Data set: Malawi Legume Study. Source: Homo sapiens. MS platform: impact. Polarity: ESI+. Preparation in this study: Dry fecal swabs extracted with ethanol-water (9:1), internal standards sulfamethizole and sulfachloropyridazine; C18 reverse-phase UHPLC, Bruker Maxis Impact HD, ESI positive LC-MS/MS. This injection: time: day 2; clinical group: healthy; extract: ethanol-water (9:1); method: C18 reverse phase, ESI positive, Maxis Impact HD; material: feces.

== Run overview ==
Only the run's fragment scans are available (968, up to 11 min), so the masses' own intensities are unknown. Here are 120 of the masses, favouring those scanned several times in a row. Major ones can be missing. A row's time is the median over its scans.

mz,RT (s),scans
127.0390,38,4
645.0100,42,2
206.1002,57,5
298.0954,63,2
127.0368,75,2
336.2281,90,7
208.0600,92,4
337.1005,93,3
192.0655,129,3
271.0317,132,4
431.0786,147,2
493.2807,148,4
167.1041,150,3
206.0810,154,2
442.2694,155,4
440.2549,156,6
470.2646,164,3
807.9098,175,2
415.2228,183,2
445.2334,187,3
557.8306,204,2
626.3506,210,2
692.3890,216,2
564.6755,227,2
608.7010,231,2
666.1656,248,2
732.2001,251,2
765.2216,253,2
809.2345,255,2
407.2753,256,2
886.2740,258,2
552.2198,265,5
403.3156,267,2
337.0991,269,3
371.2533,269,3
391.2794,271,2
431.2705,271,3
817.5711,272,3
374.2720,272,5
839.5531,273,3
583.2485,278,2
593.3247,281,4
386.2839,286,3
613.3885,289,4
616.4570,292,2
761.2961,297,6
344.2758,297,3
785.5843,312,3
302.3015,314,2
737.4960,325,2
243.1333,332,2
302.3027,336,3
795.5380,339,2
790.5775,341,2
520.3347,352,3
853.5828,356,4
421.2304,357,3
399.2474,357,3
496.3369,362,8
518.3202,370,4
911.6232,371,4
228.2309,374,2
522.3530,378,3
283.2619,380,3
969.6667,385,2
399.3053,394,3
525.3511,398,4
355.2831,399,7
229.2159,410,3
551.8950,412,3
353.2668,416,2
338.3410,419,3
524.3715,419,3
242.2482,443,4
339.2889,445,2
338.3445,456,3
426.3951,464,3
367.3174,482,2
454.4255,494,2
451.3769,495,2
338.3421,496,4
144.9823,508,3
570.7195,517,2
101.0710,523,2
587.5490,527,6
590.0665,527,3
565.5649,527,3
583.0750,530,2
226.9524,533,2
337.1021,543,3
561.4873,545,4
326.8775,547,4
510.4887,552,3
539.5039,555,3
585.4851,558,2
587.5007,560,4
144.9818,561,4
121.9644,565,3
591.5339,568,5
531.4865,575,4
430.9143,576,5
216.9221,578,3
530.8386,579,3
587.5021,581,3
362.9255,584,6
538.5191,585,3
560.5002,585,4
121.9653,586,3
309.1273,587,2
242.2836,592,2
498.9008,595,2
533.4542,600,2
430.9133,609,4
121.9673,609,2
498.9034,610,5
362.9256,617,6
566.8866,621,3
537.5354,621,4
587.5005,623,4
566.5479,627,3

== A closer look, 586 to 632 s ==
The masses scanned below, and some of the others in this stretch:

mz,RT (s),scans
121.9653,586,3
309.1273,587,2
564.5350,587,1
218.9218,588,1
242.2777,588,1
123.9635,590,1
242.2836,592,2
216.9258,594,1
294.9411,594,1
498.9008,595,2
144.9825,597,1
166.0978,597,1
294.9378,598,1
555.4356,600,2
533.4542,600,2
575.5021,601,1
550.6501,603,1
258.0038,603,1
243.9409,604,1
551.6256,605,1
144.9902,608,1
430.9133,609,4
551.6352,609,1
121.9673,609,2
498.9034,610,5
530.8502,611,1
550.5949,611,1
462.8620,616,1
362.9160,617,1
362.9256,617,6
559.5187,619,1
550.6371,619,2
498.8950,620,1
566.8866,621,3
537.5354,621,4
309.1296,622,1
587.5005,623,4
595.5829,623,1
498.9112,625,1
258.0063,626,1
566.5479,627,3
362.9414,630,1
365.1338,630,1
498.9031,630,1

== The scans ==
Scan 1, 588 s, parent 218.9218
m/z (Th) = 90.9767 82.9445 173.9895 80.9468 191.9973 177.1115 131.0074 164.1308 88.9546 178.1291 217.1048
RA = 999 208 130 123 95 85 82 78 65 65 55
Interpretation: Reads as inorganic or metal-containing ion.

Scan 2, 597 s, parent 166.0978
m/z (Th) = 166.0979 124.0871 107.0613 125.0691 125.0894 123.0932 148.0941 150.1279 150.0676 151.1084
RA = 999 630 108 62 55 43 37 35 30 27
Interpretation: Ranked ion formulas (unconfirmed): C8H12N3O+, score 0.08. Neutral losses: C2H2O to 124.0871.

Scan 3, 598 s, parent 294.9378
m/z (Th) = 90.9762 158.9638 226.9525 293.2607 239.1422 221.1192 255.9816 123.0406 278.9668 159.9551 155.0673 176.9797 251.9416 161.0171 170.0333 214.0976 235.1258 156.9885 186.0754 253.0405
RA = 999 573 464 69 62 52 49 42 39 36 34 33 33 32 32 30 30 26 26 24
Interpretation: Reads as salt cluster ion.

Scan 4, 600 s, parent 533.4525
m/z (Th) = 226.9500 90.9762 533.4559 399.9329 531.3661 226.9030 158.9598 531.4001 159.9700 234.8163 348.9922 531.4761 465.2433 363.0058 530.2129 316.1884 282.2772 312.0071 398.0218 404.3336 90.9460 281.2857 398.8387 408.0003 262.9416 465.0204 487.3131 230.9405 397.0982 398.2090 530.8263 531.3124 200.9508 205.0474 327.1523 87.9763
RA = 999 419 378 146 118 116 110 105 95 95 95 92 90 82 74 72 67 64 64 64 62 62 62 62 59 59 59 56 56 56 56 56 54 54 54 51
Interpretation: Ion formula probably C32H62NaO4+. This ion alone may not settle the call. Some main peaks are unassigned, so the spectrum may be mixed.

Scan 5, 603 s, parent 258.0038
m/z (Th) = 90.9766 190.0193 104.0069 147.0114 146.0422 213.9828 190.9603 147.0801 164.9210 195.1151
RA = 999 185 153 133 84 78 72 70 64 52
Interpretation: Reads as inorganic or metal-containing ion. A better scan would help confirm this.

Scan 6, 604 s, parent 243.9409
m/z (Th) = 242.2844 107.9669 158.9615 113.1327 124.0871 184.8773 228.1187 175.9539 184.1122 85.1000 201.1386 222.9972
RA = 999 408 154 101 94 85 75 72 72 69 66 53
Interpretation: No annotation.

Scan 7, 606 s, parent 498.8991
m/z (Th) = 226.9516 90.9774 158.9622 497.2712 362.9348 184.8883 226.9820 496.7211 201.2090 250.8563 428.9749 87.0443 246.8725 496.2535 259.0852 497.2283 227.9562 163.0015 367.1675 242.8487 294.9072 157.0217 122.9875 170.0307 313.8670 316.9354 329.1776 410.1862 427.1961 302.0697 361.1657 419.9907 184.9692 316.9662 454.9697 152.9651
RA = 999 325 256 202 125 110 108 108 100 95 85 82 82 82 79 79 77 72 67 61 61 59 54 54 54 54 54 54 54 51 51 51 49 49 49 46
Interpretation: Reads as salt cluster ion. A better scan would help confirm this.

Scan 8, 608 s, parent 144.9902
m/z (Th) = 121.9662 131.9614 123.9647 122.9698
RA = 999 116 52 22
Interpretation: Reads as inorganic or metal-containing ion.

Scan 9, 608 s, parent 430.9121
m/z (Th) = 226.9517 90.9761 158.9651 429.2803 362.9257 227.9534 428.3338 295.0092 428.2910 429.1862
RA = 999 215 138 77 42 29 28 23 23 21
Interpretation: Reads as salt cluster ion.

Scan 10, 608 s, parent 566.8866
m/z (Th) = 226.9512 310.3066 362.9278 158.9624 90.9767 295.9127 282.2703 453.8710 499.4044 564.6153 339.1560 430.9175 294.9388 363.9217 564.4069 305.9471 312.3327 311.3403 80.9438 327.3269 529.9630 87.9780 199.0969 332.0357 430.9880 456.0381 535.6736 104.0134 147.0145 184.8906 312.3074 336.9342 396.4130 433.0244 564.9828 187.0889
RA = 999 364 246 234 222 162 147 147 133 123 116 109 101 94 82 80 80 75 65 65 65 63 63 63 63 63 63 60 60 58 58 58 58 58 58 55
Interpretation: Reads as salt cluster ion. A better scan would help confirm this.

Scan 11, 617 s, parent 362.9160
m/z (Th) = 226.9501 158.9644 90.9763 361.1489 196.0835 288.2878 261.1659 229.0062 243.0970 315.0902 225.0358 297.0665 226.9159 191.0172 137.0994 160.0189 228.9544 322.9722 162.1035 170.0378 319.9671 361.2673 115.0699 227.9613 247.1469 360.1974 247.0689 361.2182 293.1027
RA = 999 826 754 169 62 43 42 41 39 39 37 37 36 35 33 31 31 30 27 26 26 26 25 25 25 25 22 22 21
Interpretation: Reads as inorganic or metal-containing ion.

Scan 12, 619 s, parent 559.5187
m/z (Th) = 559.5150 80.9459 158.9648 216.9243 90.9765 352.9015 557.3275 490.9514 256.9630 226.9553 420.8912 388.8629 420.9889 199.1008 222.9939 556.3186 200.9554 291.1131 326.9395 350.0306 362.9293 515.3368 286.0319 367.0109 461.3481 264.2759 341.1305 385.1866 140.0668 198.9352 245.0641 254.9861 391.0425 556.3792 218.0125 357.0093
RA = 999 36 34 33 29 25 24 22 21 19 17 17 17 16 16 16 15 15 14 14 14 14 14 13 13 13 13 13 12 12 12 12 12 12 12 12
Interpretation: Ion formula probably C34H68N2NaO2+. This ion alone may not settle the call.

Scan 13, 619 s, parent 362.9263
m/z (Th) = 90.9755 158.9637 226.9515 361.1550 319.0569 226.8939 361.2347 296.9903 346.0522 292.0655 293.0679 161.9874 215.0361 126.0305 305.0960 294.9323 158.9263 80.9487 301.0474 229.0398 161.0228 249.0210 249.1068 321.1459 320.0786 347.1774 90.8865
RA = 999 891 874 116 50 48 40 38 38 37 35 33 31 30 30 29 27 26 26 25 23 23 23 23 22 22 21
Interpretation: Reads as salt cluster ion.

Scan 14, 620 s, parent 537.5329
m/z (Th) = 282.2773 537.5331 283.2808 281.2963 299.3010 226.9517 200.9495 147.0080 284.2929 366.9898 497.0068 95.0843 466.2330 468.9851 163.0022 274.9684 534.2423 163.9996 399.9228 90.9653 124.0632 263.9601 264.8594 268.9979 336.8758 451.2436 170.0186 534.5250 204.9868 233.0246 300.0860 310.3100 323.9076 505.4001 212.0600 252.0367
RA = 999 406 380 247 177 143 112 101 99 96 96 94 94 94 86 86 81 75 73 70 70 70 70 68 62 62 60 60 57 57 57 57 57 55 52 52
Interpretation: Likely formula C34H68N2O2 ([M+H]+, ion C34H69N2O2+). A better scan would help confirm this.
Structure candidates for C34H68N2O2 [M+H]+, most likely first: N-[2-(hexadecanoylamino)ethyl]hexadecanamide, CCCCCCCCCCCCCCCC(=O)NCCNC(=O)CCCCCCCCCCCCCCC, p=0.26 | 2-hexyl-N-[2-(2-hexyldecanoylamino)ethyl]decanamide, CCCCCCCCC(CCCCCC)C(=O)NCCNC(=O)C(CCCCCC)CCCCCCCC, p=0.06 | something else, p=0.68
Assigned peaks: 95.0843: C7H11+ | 281.2963: C18H37N2+ | 282.2773: C18H36NO+ | 284.2929: C18H38NO+ | 310.3100: C20H40NO+ | 537.5331: C34H69N2O2+ (precursor)

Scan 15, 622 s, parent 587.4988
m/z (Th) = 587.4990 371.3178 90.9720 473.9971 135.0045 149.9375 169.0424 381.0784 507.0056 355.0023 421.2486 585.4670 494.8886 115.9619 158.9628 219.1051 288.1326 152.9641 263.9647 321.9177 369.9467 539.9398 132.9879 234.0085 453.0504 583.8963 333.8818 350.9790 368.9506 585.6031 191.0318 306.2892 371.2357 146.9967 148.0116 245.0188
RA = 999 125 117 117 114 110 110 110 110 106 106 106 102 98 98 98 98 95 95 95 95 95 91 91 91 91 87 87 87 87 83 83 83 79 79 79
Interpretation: Ion formula probably C36H68NaO4+. This ion alone may not settle the call.

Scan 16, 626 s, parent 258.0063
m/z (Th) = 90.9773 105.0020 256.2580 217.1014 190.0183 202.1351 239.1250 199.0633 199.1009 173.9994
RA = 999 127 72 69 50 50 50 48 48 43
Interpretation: Reads as inorganic or metal-containing ion. A better scan would help confirm this.

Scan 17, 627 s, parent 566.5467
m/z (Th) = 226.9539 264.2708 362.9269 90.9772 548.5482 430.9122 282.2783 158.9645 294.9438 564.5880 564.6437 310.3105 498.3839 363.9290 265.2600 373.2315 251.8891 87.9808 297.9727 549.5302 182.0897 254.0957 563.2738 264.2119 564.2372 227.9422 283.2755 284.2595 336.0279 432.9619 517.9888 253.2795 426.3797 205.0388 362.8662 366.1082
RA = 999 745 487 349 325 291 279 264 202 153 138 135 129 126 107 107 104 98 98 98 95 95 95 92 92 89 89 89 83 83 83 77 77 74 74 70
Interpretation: The ion is C36H72NO3+. A better scan would help confirm this. Some main peaks are unassigned, so the spectrum may be mixed.

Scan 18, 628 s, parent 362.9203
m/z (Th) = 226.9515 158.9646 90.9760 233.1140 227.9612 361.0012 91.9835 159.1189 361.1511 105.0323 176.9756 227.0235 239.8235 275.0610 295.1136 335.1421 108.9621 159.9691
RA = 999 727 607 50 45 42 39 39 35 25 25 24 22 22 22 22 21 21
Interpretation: Reads as inorganic or metal-containing ion.

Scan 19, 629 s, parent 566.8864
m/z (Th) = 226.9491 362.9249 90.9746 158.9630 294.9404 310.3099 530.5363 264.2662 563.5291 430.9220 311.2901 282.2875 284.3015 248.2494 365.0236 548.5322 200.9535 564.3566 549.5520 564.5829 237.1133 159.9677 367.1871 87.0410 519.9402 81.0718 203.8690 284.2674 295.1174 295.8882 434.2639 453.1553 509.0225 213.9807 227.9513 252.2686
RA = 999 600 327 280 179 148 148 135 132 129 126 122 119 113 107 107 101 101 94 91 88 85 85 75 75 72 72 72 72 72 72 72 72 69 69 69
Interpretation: Reads as salt cluster ion. A better scan would help confirm this.

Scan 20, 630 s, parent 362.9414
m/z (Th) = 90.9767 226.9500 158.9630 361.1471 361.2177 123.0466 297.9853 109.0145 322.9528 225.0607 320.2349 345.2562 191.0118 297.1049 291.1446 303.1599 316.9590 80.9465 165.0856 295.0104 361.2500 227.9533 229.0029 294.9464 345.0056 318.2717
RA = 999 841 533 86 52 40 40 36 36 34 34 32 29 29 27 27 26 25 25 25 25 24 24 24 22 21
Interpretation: Reads as inorganic or metal-containing ion.

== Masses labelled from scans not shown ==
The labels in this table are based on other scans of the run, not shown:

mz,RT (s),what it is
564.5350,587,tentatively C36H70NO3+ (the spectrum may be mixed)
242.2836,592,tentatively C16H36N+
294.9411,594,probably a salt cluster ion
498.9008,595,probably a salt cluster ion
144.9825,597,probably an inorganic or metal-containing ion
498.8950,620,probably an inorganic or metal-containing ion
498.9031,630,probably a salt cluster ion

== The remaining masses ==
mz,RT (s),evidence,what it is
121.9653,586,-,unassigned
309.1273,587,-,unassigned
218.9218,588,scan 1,probably an inorganic or metal-containing ion
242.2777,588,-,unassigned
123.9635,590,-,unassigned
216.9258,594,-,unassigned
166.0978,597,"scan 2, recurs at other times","unassigned (perhaps background, or a peak's tail)"
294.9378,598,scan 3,probably a salt cluster ion
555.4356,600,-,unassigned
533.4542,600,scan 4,tentatively C32H62NaO4+ (the spectrum may be mixed)
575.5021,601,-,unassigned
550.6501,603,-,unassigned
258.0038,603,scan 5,probably an inorganic or metal-containing ion
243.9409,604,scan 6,unassigned
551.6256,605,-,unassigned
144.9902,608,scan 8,probably an inorganic or metal-containing ion
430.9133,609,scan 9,probably a salt cluster ion
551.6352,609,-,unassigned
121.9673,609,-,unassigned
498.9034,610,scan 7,probably a salt cluster ion
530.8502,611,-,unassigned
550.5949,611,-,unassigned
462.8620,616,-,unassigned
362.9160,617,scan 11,probably an inorganic or metal-containing ion
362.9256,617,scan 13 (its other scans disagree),probably a salt cluster ion
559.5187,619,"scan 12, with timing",probably [M+Na]+ of the molecule that gives 537.5354 (C34H68N2O2)
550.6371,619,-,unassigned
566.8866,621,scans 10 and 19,probably a salt cluster ion
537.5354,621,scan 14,probably C34H68N2O2 [M+H]+
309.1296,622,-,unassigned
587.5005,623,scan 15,tentatively C36H68NaO4+
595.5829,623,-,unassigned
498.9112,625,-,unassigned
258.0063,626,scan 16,probably an inorganic or metal-containing ion
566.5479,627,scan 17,probably C36H72NO3+ (the spectrum may be mixed)
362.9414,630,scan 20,probably an inorganic or metal-containing ion
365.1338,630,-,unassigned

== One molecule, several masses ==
- At 621 s, 2 masses probably come from one molecule, C34H68N2O2: 537.5354 [M+H]+ and 559.5187 [M+Na]+.